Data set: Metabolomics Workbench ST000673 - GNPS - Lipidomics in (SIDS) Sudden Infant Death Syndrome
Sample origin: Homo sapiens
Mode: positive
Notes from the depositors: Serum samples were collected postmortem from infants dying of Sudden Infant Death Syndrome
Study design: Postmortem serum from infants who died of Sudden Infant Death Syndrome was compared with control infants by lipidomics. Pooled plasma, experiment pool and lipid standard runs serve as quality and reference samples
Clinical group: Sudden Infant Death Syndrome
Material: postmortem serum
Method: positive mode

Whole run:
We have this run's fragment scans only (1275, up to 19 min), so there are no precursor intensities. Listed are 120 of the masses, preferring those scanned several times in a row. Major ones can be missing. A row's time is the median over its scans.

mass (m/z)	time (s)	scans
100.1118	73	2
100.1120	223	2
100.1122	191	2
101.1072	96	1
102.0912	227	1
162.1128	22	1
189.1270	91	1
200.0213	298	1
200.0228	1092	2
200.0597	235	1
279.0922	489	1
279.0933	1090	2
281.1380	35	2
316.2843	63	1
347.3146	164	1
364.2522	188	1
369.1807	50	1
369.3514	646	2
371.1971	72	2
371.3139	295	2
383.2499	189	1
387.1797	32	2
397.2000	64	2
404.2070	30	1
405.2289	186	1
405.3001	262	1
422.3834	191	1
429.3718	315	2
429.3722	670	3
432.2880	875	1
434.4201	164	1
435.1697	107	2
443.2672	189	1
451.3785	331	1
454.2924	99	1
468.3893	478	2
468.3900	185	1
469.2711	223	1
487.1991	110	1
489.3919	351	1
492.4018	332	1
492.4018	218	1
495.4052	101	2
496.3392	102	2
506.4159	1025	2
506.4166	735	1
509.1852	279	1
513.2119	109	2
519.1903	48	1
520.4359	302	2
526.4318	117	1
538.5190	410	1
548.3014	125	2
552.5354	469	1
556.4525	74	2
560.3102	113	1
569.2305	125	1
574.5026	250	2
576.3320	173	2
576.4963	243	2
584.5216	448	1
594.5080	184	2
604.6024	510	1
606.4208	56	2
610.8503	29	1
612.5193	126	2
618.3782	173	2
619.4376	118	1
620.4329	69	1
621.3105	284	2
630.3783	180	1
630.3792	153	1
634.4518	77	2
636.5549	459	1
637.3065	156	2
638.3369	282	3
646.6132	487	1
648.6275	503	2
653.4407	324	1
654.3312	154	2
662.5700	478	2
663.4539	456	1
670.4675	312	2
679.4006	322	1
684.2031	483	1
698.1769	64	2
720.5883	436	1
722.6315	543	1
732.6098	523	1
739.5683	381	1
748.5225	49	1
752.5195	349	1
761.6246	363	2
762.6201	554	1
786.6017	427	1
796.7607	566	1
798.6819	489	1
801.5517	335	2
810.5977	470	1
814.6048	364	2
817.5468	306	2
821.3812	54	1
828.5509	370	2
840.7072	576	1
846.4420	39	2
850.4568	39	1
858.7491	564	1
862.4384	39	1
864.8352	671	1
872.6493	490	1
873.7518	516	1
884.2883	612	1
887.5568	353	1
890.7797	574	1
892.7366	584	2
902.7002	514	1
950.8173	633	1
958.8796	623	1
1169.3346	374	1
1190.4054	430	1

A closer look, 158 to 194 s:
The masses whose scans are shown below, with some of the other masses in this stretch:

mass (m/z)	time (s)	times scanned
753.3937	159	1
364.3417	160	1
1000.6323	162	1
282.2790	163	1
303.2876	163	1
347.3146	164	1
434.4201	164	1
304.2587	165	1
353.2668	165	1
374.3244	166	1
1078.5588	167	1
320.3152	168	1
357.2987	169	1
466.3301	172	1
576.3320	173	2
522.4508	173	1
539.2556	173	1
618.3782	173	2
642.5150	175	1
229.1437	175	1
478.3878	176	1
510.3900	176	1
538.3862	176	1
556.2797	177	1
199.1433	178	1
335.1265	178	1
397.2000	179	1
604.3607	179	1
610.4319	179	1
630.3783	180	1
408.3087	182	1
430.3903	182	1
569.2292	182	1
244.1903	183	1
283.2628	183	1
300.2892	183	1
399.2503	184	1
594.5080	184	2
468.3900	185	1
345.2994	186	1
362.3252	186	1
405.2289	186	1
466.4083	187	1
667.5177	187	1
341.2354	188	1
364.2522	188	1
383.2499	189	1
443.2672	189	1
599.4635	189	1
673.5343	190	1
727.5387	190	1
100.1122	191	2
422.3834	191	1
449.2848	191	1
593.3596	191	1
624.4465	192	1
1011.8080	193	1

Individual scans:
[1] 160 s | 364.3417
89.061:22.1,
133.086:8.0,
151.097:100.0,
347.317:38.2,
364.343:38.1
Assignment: Likely 2-[2-(2-tetradecoxyethoxy)ethoxy]ethanol, CCCCCCCCCCCCCCOCCOCCOCCO or a close isomer (C20H42O4, [M+NH4]+). (p = 0.72). Class: Organooxygen compounds.
Fragment ions:
- 364.343 C20H46NO4+ precursor
- 347.317 C20H43O4+
- 151.097 C6H15O4+

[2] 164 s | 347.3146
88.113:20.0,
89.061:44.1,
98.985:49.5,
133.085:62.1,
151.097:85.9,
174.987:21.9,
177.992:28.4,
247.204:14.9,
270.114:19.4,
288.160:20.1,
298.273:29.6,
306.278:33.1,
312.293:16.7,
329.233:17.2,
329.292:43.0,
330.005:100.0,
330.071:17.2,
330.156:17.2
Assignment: Elutes with scan 1, and together they fit one molecule, C20H42O4, as [M+NH4]+ there and [M+H]+ here. Going by this scan only: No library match. No formula scored well. By mass alone: 89.061 C4H9O2+, 88.113 C5H14N+. Commonly read as 89.061 (polyethylene glycol unit), though other structures fit.

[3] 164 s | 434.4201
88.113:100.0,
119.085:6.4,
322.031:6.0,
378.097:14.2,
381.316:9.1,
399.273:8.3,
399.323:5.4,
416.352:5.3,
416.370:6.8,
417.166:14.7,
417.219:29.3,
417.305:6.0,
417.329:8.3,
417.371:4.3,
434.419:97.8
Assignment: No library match. No formula scored well. By mass alone: 119.085 C9H11+, 88.113 C5H14N+.

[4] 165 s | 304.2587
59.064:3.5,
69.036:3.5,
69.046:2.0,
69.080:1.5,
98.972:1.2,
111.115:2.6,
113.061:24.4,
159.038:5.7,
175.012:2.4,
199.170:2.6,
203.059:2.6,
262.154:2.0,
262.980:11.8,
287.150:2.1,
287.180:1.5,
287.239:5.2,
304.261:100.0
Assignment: Best ion formula, uncertain: C18H35NNaO+. This ion alone may not settle the call.

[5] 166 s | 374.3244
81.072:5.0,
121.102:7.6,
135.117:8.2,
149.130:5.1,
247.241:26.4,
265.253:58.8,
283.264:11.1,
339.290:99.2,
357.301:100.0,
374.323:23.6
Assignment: Lipid MG 18:1 (C21H40O4, [M+NH4]+); chains and positions are not fixed. (p = 0.91).
Fragment ions:
- 374.323 C21H44NO4+ precursor
- 357.301 C21H41O4+
- 339.290 C21H39O3+
- 283.264 C18H35O2+
- 265.253 C18H33O+
- 247.241 C18H31+
- 135.117 C10H15+
- 121.102 C9H13+

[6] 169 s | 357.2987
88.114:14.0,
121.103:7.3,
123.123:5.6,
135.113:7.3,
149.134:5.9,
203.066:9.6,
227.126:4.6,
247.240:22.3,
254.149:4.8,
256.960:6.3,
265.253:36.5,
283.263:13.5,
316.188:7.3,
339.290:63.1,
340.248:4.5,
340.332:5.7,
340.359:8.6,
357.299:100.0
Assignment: Appears at about the same time as scan 5, and the two masses fit one molecule, C21H40O4, as [M+NH4]+ there and [M+H]+ here. So this ion is probably C21H41O4+.
Fragment ions:
- 357.299 C21H41O4+ precursor
- 339.290 C21H39O3+
- 283.263 C18H35O2+
- 265.253 C18H33O+

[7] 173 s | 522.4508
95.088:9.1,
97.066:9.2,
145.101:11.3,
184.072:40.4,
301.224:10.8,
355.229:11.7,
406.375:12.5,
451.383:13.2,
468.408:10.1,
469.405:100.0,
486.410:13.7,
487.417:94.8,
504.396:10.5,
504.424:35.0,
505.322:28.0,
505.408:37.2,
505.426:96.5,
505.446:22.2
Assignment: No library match. Tentative formulas, best first: C32H60NO4+, score 0.83. Assuming C32H60NO4+: fragment formulas: 505.426 C32H57O4+, 487.417 C32H55O3+, 469.405 C32H53O2+, 468.408 C28H54NO4+, 145.101 C11H13+, 97.066 C6H9O+. Precursor loses NH3 to 505.426, H2O + NH3 to 487.417.

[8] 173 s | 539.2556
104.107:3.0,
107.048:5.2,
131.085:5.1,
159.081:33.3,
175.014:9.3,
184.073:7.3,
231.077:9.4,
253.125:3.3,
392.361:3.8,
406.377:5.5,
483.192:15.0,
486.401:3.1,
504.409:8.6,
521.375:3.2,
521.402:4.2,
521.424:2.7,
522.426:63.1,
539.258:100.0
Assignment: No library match. No formula scored well. Precursor loses C4H8 to 483.192. By mass alone: 131.085 C10H11+.

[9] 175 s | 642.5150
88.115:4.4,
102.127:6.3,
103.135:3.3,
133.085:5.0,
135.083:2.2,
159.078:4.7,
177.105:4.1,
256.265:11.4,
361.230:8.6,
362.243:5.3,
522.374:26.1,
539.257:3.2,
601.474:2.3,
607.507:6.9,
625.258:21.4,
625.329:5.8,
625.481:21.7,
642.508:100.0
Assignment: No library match. No formula scored well. By mass alone: 102.127 C6H16N+.

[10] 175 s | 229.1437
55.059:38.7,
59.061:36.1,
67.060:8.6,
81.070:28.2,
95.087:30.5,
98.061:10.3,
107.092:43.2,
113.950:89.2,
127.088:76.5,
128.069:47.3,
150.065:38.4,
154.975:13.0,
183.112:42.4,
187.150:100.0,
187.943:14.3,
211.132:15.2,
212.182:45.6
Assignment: Best ion formula, uncertain: C12H21O4+. The call may need more than this one scan.

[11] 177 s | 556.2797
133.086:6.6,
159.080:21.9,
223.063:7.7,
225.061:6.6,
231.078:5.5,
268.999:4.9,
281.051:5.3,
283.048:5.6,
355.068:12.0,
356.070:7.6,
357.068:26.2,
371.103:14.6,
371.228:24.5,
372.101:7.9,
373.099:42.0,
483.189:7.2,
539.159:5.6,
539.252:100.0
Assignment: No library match. No formula scored well. Precursor loses NH3 to 539.252. By mass alone: 133.086 C6H13O3+.

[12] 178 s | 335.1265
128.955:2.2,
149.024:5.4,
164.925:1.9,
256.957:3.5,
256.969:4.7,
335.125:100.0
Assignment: Ion formula C19H20NaO4+; adduct and structure open. This ion alone may not settle the call.

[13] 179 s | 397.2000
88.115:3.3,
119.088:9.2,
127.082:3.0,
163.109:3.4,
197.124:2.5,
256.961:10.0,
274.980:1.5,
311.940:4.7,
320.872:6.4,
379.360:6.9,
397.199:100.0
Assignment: Ion formula C24H29O5+; adduct and structure open. This scan alone may not settle the call.

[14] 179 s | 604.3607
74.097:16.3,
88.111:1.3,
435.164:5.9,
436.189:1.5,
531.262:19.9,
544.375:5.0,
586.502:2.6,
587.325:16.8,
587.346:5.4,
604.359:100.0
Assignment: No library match. Tentative formulas, best first: C30H55NO9P+, score 0.21. By mass alone: 88.111 C5H14N+, 74.097 C4H12N+.

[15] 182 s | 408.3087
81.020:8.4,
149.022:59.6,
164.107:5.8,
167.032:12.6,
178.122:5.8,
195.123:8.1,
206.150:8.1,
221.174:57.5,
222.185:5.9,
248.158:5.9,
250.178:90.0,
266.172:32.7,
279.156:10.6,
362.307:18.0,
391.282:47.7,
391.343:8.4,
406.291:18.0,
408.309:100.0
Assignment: Ion formula C24H42NO4+; adduct and structure open. This scan alone may not settle the call.

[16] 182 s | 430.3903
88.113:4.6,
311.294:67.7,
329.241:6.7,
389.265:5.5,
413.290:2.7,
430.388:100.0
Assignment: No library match. Tentative formulas, best first: C25H52NO4+, score 0.35. By mass alone: 88.113 C5H14N+.

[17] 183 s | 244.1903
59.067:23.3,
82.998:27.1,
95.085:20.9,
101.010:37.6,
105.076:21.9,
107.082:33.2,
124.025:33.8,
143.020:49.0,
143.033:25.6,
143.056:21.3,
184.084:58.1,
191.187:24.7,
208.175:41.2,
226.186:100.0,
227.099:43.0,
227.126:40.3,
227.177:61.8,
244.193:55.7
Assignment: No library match. No formula scored well. By mass alone: 95.085 C7H11+.

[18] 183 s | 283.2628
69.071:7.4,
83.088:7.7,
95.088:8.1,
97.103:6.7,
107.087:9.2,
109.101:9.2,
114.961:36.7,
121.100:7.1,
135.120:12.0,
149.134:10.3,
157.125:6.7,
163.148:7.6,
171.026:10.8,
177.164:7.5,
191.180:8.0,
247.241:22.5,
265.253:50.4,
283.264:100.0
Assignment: Ion formula C18H35O2+; adduct and structure open. This scan alone may not settle the call.

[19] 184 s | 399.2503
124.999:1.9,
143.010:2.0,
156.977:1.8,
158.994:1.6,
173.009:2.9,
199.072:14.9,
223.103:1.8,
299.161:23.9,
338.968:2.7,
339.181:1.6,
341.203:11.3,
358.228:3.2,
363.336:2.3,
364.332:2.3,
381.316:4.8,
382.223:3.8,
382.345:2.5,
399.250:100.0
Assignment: Tentatively Tri(butoxyethyl)phosphate, CCCCOCCOP(=O)(OCCOCCCC)OCCOCCCC (C18H39O7P, [M+H]+). (p = 0.58). Class: Organic phosphoric acids and derivatives.
Fragment ions:
- 399.250 C18H40O7P+ precursor
- 299.161 C12H28O6P+
- 199.072 C6H16O5P+
- 143.010 C2H8O5P+
Candidates for C18H39O7P [M+H]+, with the chance of each:
- Tri(butoxyethyl)phosphate, CCCCOCCOP(=O)(OCCOCCCC)OCCOCCCC (0.69)
- tris[1-(2-methylpropoxy)ethyl] phosphate, CC(C)COC(C)OP(=O)(OC(C)OCC(C)C)OC(C)OCC(C)C (0.07)
- tris(1-propoxypropyl) phosphate, CCCOC(CC)OP(=O)(OC(CC)OCCC)OC(CC)OCCC (0.05)
- not listed (0.19)

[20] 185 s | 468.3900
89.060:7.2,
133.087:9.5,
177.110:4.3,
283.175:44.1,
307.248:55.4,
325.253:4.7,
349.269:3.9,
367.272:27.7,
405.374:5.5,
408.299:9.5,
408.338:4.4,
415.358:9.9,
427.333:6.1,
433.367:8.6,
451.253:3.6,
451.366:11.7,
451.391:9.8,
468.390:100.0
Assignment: Likely formula C24H50O7 ([M+NH4]+, ion C24H54NO7+). (p = 0.91). Class: Organooxygen compounds. This scan alone may not settle the call.
Fragment ions:
- 468.390 C24H54NO7+ precursor
- 451.366 C24H51O7+
- 307.248 C16H35O5+
- 283.175 C12H27O7+
Candidates for C24H50O7 [M+NH4]+, with the chance of each:
- Hexaethylene glycol monododecyl ether, CCCCCCCCCCCCOCCOCCOCCOCCOCCOCCO (0.41)
- CCCCCCCCCCC(C)OCCOCCOCCOCCOCCOCCO (in silico) (0.04)
- CCCCCCCC(CCCC)OCCOCCOCCOCCOCCOCCO (0.03)
- not listed (0.52)

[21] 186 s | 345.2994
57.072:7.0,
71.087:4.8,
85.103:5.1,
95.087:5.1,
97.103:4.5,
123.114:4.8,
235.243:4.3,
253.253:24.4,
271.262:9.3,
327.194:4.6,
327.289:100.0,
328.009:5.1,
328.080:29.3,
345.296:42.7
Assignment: Likely formula C20H40O4 ([M+H]+, ion C20H41O4+). This scan alone may not settle the call. (p = 0.78).
Fragment ions:
- 327.289 C20H39O3+
- 271.262 C17H35O2+
- 253.253 C17H33O+
- 235.243 C17H31+

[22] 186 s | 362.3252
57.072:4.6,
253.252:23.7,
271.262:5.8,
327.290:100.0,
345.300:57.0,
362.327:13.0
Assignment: Comes out with scan 21, and together they fit one molecule, C20H40O4, as [M+H]+ there and [M+NH4]+ here. Probably MG 17:0, C20H40O4, as [M+NH4]+. (p = 0.83).
Fragment ions:
- 362.327 C20H44NO4+ precursor
- 345.300 C20H41O4+
- 327.290 C20H39O3+
- 271.262 C17H35O2+
- 253.252 C17H33O+

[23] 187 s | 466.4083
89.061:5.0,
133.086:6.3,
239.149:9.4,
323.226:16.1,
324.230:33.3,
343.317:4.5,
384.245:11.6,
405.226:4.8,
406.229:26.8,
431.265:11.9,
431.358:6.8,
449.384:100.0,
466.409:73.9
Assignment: [M+NH4]+ of C25H52O6; a weak lead is CCCCCCCCCCCCCCCOCCOCCOCCOCCOCCO or something close to it. (p = 0.55).
Fragment ions:
- 466.409 C25H56NO6+ precursor
- 449.384 C25H53O6+
- 239.149 C10H23O6+

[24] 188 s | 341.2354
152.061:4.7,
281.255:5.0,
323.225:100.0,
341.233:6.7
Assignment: Probably not a sample metabolite as such: calcium adduct ion, CaC18H37O3+. (p = 0.53)

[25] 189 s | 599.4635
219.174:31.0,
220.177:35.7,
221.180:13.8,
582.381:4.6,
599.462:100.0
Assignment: Best ion formula, uncertain: C36H64NaO5+. This ion alone may not settle the call.

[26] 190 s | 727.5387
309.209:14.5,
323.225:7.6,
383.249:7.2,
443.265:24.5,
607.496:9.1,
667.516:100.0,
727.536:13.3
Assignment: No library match. Tentative formulas, best first: C40H76N2O7P+, score 0.27. Precursor loses C2H4O2 to 667.516.

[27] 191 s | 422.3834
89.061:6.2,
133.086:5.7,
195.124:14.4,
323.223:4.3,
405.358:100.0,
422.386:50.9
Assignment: [M+NH4]+ of C23H48O5; a weak lead is 2-[2-[2-(2-pentadecoxyethoxy)ethoxy]ethoxy]ethanol, CCCCCCCCCCCCCCCOCCOCCOCCOCCO or something close to it. (p = 0.54). Class: Organooxygen compounds.
Fragment ions:
- 422.386 C23H52NO5+ precursor
- 405.358 C23H49O5+

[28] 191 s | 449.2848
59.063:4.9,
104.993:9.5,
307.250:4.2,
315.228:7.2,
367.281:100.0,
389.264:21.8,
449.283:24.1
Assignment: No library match. Tentative formulas, best first: C21H41N2O8+, score 0.22. Precursor loses C2H4O2 to 389.264.

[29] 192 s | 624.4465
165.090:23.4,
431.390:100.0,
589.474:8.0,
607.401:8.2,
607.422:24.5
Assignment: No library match. No formula scored well. Precursor loses NH3 to 607.422.

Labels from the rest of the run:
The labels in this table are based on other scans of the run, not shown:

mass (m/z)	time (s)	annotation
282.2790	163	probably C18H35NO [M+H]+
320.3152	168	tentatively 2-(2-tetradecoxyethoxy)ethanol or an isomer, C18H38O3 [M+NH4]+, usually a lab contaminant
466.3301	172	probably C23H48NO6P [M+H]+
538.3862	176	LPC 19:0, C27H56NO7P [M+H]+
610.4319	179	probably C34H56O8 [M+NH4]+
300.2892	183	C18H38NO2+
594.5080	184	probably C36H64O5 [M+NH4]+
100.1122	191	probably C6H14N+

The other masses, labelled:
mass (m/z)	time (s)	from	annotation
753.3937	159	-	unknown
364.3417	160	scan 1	likely 2-[2-(2-tetradecoxyethoxy)ethoxy]ethanol or an isomer, C20H42O4 [M+NH4]+, usually a lab contaminant
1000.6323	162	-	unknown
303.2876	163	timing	probably [M+H]+ of the molecule that gives 320.3152 (tentatively 2-(2-tetradecoxyethoxy)ethanol or an isomer), usually a lab contaminant
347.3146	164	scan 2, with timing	probably [M+H]+ of the molecule that gives 364.3417 (likely 2-[2-(2-tetradecoxyethoxy)ethoxy]ethanol or an isomer), usually a lab contaminant
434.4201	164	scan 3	unknown
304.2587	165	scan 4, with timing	probably [M+Na]+ of the molecule that gives 282.2790 (C18H35NO)
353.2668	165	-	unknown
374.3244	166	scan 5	MG 18:1, C21H40O4 [M+NH4]+
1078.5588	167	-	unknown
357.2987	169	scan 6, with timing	probably [M+H]+ of the molecule that gives 374.3244 (MG 18:1)
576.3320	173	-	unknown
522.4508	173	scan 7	unknown
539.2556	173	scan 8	unknown
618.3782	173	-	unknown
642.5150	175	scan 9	unknown
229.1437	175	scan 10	tentatively C12H21O4+
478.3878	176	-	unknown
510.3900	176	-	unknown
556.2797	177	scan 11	unknown
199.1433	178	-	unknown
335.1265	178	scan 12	probably C19H20NaO4+
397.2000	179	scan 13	probably C24H29O5+
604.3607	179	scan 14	unknown
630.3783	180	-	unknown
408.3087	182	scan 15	probably C24H42NO4+
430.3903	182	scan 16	unknown
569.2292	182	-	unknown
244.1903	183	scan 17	unknown
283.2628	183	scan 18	probably C18H35O2+
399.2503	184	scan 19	tentatively Tri(butoxyethyl)phosphate, C18H39O7P [M+H]+, usually a lab contaminant
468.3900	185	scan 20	probably C24H50O7 [M+NH4]+
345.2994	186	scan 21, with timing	probably [M+H]+ of the molecule that gives 362.3252 (likely MG 17:0)
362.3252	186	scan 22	likely MG 17:0, C20H40O4 [M+NH4]+
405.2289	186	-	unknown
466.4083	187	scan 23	tentatively CCCCCCCCCCCCCCCOCCOCCOCCOCCOCCO or an isomer, C25H52O6 [M+NH4]+, usually a lab contaminant
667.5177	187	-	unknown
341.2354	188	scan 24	probably a calcium adduct ion
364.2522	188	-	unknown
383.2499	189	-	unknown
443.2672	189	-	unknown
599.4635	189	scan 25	tentatively C36H64NaO5+
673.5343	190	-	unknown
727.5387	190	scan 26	unknown
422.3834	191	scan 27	tentatively 2-[2-[2-(2-pentadecoxyethoxy)ethoxy]ethoxy]ethanol or an isomer, C23H48O5 [M+NH4]+, usually a lab contaminant
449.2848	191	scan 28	unknown
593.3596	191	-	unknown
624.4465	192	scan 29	unknown
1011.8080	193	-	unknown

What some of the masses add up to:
- At 160 s, 2 masses probably come from one molecule, likely 2-[2-(2-tetradecoxyethoxy)ethoxy]ethanol or an isomer (C20H42O4), usually a lab contaminant: 364.3417 [M+NH4]+ and 347.3146 [M+H]+.
- At 163 s, 2 masses probably come from one molecule, C18H35NO: 282.2790 [M+H]+ and 304.2587 [M+Na]+.
- At 166 s, 2 masses probably come from one molecule, MG 18:1 (C21H40O4): 374.3244 [M+NH4]+ and 357.2987 [M+H]+.
- At 168 s, 2 masses probably come from one molecule, tentatively 2-(2-tetradecoxyethoxy)ethanol or an isomer (C18H38O3), usually a lab contaminant: 320.3152 [M+NH4]+ and 303.2876 [M+H]+.
- At 186 s, 2 masses probably come from one molecule, likely MG 17:0 (C20H40O4): 362.3252 [M+NH4]+ and 345.2994 [M+H]+.